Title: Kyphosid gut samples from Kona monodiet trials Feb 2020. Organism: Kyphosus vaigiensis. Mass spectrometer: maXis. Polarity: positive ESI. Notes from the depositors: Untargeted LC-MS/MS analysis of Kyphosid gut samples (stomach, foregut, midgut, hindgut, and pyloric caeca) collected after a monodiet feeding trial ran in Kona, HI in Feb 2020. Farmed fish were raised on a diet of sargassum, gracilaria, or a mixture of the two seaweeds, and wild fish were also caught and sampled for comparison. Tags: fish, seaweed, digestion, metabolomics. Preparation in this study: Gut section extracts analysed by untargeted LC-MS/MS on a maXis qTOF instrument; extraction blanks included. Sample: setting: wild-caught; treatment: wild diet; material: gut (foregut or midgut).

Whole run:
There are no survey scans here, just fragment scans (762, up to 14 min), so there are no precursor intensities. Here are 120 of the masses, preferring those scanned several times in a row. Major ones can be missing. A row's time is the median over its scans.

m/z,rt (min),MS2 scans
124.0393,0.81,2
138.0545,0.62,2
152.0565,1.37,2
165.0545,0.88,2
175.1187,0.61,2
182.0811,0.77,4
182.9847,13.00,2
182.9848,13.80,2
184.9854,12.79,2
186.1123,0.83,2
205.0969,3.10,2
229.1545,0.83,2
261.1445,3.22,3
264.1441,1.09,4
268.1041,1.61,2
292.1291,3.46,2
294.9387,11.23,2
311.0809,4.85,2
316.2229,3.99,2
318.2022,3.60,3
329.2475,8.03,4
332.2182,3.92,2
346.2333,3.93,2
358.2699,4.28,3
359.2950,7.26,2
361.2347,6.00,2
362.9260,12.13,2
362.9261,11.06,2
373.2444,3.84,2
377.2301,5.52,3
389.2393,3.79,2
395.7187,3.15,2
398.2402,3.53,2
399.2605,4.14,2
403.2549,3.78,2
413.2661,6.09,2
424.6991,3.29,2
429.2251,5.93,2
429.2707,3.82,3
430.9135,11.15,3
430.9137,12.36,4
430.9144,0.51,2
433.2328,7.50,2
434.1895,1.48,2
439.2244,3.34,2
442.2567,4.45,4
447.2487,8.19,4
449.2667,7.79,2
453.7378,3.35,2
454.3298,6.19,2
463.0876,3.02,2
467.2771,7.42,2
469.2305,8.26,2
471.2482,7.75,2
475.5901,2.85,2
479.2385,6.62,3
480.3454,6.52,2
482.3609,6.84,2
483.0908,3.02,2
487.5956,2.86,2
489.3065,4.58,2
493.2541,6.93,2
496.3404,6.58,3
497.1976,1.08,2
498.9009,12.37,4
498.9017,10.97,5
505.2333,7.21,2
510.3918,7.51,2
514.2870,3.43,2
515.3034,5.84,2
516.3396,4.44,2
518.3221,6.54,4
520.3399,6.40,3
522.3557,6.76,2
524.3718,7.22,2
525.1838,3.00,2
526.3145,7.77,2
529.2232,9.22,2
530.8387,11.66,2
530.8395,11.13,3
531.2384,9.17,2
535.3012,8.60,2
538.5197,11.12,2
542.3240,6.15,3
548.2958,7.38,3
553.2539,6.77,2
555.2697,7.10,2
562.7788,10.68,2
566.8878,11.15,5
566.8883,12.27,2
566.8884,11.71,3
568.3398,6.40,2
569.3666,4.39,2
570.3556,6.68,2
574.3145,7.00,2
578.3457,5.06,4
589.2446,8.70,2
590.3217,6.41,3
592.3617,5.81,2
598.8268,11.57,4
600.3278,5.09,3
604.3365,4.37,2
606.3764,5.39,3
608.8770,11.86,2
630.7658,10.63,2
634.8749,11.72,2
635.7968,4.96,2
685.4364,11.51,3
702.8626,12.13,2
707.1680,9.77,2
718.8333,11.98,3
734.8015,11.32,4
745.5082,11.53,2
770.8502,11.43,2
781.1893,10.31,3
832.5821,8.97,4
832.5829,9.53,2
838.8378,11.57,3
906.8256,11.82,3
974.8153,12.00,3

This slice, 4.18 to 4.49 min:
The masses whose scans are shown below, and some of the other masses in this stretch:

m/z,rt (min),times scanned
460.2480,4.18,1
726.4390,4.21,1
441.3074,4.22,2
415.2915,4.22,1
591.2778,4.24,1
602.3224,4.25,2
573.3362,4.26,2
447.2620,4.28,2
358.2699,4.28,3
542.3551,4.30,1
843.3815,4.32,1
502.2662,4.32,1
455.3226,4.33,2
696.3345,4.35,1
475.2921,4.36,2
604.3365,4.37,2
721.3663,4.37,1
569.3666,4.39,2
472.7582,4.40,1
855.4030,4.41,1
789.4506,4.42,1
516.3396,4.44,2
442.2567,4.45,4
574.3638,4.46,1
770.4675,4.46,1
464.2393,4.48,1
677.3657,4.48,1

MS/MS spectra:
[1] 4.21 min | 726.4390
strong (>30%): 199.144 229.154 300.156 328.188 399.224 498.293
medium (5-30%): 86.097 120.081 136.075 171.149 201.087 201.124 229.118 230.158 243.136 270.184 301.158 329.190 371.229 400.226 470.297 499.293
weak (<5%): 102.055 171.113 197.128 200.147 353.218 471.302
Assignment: Low-mass fragments fit 171.149 C9H19N2O+, 120.081 C8H10N+.

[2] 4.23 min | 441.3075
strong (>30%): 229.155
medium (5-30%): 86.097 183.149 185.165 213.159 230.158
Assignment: Ion C22H41N4O5+, likely [M+H]+ of C22H40N4O5; structure open. Estimated probability 0.97.
Peak assignments:
86.097 C5H12N+
183.149 C10H19N2O+
185.165 C10H21N2O+
229.155 C11H21N2O3+

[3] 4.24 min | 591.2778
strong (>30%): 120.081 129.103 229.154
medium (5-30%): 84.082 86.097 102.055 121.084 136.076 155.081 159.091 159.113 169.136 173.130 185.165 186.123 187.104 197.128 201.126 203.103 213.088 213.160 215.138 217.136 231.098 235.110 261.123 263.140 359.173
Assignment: Low-mass fragments fit 159.113 C7H15N2O2+, 136.076 C8H10NO+, 129.103 C6H13N2O+, 120.081 C8H10N+, 102.055 C4H8NO2+. Commonly read as 120.081 (phenylalanine immonium), though other structures fit.

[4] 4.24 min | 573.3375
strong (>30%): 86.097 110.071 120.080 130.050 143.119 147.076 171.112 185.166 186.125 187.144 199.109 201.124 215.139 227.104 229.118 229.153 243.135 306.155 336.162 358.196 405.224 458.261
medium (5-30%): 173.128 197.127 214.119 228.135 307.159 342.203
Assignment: Low-mass fragments fit 147.076 C5H11N2O3+, 130.050 C5H8NO3+, 110.071 C5H8N3+, 86.097 C5H12N+. Commonly read as 110.071 (histidine immonium), 86.097 (leucine or isoleucine immonium), though other structures fit.

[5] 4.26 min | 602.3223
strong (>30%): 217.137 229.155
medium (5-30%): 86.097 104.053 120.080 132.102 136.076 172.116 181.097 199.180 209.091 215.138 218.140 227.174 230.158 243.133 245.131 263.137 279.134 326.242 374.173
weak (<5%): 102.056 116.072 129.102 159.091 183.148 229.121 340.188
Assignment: Ion C27H48N5O8S+, likely [M+H]+ of C27H47N5O8S; structure open. Estimated probability 0.96.
Peak assignments:
86.097 C5H12N+
104.053 C4H10NS+
116.072 C5H10NO2+
120.080 C8H10N+
129.102 C6H13N2O+
132.102 C6H14NO2+
136.076 C8H10NO+
159.091 C10H11N2+
172.116 C9H18NS+
181.097 C9H13N2O2+
199.180 C11H23N2O+
209.091 C10H13N2O3+
217.137 C10H21N2OS+
229.155 C11H21N2O3+
243.133 C11H19N2O4+
245.131 C11H21N2O2S+
279.134 C14H19N2O4+
340.188 C16H26N3O5+
374.173 C16H28N3O5S+

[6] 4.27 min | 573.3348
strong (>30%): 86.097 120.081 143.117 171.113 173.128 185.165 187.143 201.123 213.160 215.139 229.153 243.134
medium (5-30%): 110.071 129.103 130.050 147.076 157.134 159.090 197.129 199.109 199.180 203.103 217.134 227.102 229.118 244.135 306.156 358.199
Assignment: Low-mass fragments fit 171.113 C8H15N2O2+, 157.134 C8H17N2O+, 147.076 C5H11N2O3+, 130.050 C5H8NO3+, 129.103 C6H13N2O+, 120.081 C8H10N+, 110.071 C5H8N3+, 86.097 C5H12N+. Commonly read as 120.081 (phenylalanine immonium), 110.071 (histidine immonium), 86.097 (leucine or isoleucine immonium), though other structures fit.

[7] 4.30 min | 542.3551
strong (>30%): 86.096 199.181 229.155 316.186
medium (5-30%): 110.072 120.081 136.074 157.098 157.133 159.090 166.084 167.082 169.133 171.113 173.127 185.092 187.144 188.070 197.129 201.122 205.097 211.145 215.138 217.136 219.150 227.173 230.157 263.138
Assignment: Ion C26H48N5O7+, likely [M+H]+ of C26H47N5O7; structure open. Estimated probability 0.94. Class: Polypeptides.
Peak assignments:
86.096 C5H12N+
110.072 C5H8N3+
120.081 C8H10N+
157.098 C7H13N2O2+
157.133 C8H17N2O+
167.082 C8H11N2O2+
169.133 C9H17N2O+
171.113 C8H15N2O2+
185.092 C8H13N2O3+
187.144 C9H19N2O2+
188.070 C11H10NO2+
197.129 C10H17N2O2+
199.181 C11H23N2O+
205.097 C11H13N2O2+
219.150 C13H19N2O+
229.155 C11H21N2O3+
316.186 C14H26N3O5+

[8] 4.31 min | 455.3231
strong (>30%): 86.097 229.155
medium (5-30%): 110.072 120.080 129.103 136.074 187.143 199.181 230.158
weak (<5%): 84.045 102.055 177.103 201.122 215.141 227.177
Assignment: The ion is C23H43N4O5+. Estimated probability 1.00. Class: Polypeptides.
Peak assignments:
86.097 C5H12N+
102.055 C4H8NO2+
110.072 C5H8N3+
120.080 C8H10N+
129.103 C6H13N2O+
187.143 C9H19N2O2+
199.181 C11H23N2O+
229.155 C11H21N2O3+

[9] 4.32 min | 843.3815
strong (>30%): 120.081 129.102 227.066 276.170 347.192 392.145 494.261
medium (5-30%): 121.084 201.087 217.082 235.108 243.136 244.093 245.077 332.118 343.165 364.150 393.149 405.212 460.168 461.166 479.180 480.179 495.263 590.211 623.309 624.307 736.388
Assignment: Low-mass fragments fit 129.102 C6H13N2O+, 120.081 C8H10N+. Commonly read as 120.081 (phenylalanine immonium), though other structures fit.

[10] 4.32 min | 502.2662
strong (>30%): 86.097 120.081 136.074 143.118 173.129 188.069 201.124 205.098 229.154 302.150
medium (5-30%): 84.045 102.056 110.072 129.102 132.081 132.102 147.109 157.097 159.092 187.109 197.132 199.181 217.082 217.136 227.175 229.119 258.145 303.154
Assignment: Best ion formula, uncertain: C25H36N5O6+. Estimated probability 0.56.
Peak assignments:
84.045 C4H6NO+
86.097 C5H12N+
110.072 C5H8N3+
120.081 C8H10N+
129.102 C6H13N2O+
132.081 C9H10N+
132.102 C6H14NO2+
136.074 C6H8N4+•
143.118 C7H15N2O+
157.097 C7H13N2O2+
159.092 C10H11N2+
173.129 C8H17N2O2+
188.069 C9H8N4O+•
197.132 C15H17+
199.181 C11H23N2O+
201.124 C9H17N2O3+
205.098 C11H13N2O2+
217.082 C8H13N2O5+
227.175 C12H23N2O2+
229.119 C10H17N2O4+
258.145 C11H20N3O4+
302.150 C16H20N3O3+

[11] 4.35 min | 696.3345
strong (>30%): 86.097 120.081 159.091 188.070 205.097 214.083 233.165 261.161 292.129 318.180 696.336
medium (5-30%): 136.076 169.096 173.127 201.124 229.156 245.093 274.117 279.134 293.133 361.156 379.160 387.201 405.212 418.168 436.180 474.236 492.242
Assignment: Best ion formula, uncertain: C34H46N7O9+. Estimated probability 0.55.
Peak assignments:
86.097 C5H12N+
120.081 C8H10N+
136.076 C8H10NO+
169.096 C6H11N5O+•
188.070 C11H10NO2+
201.124 C9H17N2O3+
205.097 C11H13N2O2+
214.083 C8H12N3O4+
233.165 C14H21N2O+
245.093 C13H13N2O3+
261.161 C15H21N2O2+
274.117 C12H14N6O2+•
279.134 C14H19N2O4+
292.129 C14H18N3O4+
387.201 C19H31O8+
418.168 C14H24N7O8+
436.180 C14H26N7O9+
474.236 C23H32N5O6+
492.242 C18H34N7O9+
696.336 precursor

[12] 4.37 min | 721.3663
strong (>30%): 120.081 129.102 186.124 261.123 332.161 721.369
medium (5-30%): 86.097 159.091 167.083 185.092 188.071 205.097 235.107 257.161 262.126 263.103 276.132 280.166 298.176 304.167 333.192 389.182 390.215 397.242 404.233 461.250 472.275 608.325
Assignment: Ion C36H49N8O8+, likely [M+H]+ of C36H48N8O8; structure open. Estimated probability 0.90.
Peak assignments:
86.097 C5H12N+
120.081 C8H10N+
129.102 C6H13N2O+
159.091 C10H11N2+
185.092 C8H13N2O3+
186.124 C8H16N3O2+
188.071 C11H10NO2+
205.097 C11H13N2O2+
235.107 C12H15N2O3+
257.161 C11H21N4O3+
261.123 C14H17N2O3+
263.103 C13H15N2O4+
280.166 C14H22N3O3+
298.176 C14H24N3O4+
390.215 C19H28N5O4+
404.233 C25H30N3O2+
461.250 C22H33N6O5+
721.369 precursor

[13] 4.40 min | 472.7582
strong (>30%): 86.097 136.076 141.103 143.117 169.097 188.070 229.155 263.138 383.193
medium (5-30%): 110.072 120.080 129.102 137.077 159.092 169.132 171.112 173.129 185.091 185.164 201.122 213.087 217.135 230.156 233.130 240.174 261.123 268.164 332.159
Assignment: Low-mass fragments fit 173.129 C8H17N2O2+, 169.097 C8H13N2O2+, 159.092 C10H11N2+, 141.103 C7H13N2O+, 136.076 C8H10NO+, 120.080 C8H10N+, 86.097 C5H12N+. Commonly read as 159.092 (tryptophan immonium), 136.076 (tyrosine immonium), 120.080 (phenylalanine immonium), though other structures fit.

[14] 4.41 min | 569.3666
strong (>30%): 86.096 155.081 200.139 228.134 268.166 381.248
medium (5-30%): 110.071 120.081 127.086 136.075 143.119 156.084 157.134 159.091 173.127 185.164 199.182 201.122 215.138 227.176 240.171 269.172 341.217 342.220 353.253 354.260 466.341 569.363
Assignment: Ion C27H49N6O7+, likely [M+H]+ of C27H48N6O7; structure open. Estimated probability 0.94.
Peak assignments:
86.096 C5H12N+
110.071 C5H8N3+
120.081 C8H10N+
136.075 C8H10NO+
143.119 C7H15N2O+
155.081 C7H11N2O2+
157.134 C8H17N2O+
159.091 C10H11N2+
185.164 C10H21N2O+
200.139 C9H18N3O2+
227.176 C12H23N2O2+
228.134 C10H18N3O3+
240.171 C12H22N3O2+
268.166 C13H22N3O3+
353.253 C17H37O7+
354.260 C15H36N3O6+
569.363 precursor

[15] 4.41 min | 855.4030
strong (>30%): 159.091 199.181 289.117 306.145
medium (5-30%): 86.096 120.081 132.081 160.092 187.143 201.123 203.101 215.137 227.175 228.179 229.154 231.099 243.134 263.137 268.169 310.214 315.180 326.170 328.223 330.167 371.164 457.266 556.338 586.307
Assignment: Best ion formula, uncertain: C44H55N8O10+. Estimated probability 0.53.
Peak assignments:
86.096 C5H12N+
120.081 C8H10N+
132.081 C9H10N+
159.091 C10H11N2+
199.181 C11H23N2O+
201.123 C9H17N2O3+
227.175 C12H23N2O2+
231.099 C10H11N6O+
263.137 C10H15N8O+
289.117 C13H15N5O3+•
306.145 C15H20N3O4+
315.180 C16H27O6+
328.223 C16H30N3O4+

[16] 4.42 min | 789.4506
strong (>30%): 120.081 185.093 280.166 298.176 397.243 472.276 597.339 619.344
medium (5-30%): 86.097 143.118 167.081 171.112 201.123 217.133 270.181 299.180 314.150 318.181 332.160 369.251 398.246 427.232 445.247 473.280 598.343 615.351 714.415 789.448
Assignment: Ion C38H61N8O10+, likely [M+H]+ of C38H60N8O10; structure open. Estimated probability 0.96. Class: Polypeptides.
Peak assignments:
86.097 C5H12N+
120.081 C8H10N+
143.118 C7H15N2O+
167.081 C8H11N2O2+
171.112 C8H15N2O2+
185.093 C8H13N2O3+
201.123 C9H17N2O3+
217.133 C13H17N2O+
270.181 C13H24N3O3+
280.166 C14H22N3O3+
314.150 C17H20N3O3+
318.181 C17H24N3O3+
332.160 C17H22N3O4+
427.232 C22H35O8+
619.344 C30H47N6O8+ (loss of C8H14N2O2)
789.448 precursor

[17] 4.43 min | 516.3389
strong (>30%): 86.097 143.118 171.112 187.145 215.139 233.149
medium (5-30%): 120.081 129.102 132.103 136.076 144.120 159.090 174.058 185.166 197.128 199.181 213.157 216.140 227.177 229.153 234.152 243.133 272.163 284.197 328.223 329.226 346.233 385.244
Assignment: Ion C24H46N5O7+, likely [M+H]+ of C24H45N5O7; structure open. Estimated probability 0.94. Class: Carboxylic acids and derivatives.
Peak assignments:
86.097 C5H12N+
120.081 C8H10N+
129.102 C6H13N2O+
132.103 C6H14NO2+
136.076 C8H10NO+
143.118 C7H15N2O+
171.112 C8H15N2O2+
187.145 C9H19N2O2+
197.128 C10H17N2O2+
199.181 C11H23N2O+
215.139 C10H19N2O3+
233.149 C10H21N2O4+
243.133 C9H17N5O3+•
284.197 C14H26N3O3+
328.223 C16H30N3O4+ (loss of C8H16N2O3)
346.233 C16H32N3O5+ (loss of C8H14N2O2)
385.244 C18H33N4O5+ (loss of C6H13NO2)

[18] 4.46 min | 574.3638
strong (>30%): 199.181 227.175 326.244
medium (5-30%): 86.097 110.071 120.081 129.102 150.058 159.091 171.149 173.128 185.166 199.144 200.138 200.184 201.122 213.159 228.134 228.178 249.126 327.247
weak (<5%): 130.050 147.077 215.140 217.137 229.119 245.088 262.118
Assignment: Ion C27H52N5O6S+, likely [M+H]+ of C27H51N5O6S; structure open. Estimated probability 0.80.
Ranked candidates for C27H51N5O6S [M+H]+:
CCC(C)C(N)C(=O)NC(C(=O)NC(C(=O)NC(C(=O)NC(CCSC)C(=O)O)C(C)C)C(C)C)C(C)CC (in silico) (0.11)
CCC(C)C(NC(=O)C(N)CC(C)C)C(=O)NC(C(=O)NC(C(=O)NC(CCSC)C(=O)O)C(C)C)C(C)C (in silico) (0.07)
other (0.82)
Peak assignments:
86.097 C5H12N+
110.071 C5H8N3+
120.081 C8H10N+
129.102 C6H13N2O+
147.077 C5H11N2O3+
150.058 C5H12NO2S+
171.149 C9H19N2O+
173.128 C8H17N2O2+
199.144 C10H19N2O2+
199.181 C11H23N2O+
217.137 C10H21N2OS+
227.175 C12H23N2O2+
228.134 C10H18N3O3+
229.119 C10H17N2O4+
245.088 C8H13N4O5+
249.126 C10H21N2O3S+
262.118 C13H16N3O3+
326.244 C17H32N3O3+

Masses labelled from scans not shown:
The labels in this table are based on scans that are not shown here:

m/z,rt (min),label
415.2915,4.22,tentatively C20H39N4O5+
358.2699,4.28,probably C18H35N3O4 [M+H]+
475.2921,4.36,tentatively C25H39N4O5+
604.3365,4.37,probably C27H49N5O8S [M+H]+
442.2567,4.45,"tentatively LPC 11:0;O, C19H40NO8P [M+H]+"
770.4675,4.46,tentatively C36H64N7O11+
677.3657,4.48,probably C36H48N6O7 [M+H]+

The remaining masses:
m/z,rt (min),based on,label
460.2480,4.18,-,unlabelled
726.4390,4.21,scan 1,unlabelled
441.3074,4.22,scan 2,probably C22H40N4O5 [M+H]+
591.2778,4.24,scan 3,unlabelled
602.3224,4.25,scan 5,probably C27H47N5O8S [M+H]+
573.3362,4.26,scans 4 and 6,unlabelled
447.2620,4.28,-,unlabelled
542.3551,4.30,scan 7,probably C26H47N5O7 [M+H]+
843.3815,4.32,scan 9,unlabelled
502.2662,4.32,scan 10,tentatively C25H36N5O6+
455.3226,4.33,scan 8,C23H43N4O5+
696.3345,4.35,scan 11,tentatively C34H46N7O9+
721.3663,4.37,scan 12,probably C36H48N8O8 [M+H]+
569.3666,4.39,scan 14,probably C27H48N6O7 [M+H]+
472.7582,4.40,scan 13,unlabelled
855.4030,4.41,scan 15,tentatively C44H55N8O10+
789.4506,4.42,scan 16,probably C38H60N8O10 [M+H]+
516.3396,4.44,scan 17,probably C24H45N5O7 [M+H]+
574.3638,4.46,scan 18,probably C27H51N5O6S [M+H]+
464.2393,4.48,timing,probably [M+Na]+ of the molecule that gives 442.2567 (tentatively LPC 11:0;O)

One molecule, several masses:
- At 4.45 min, 2 masses probably come from one molecule, tentatively LPC 11:0;O (C19H40NO8P): 442.2567 [M+H]+ and 464.2393 [M+Na]+.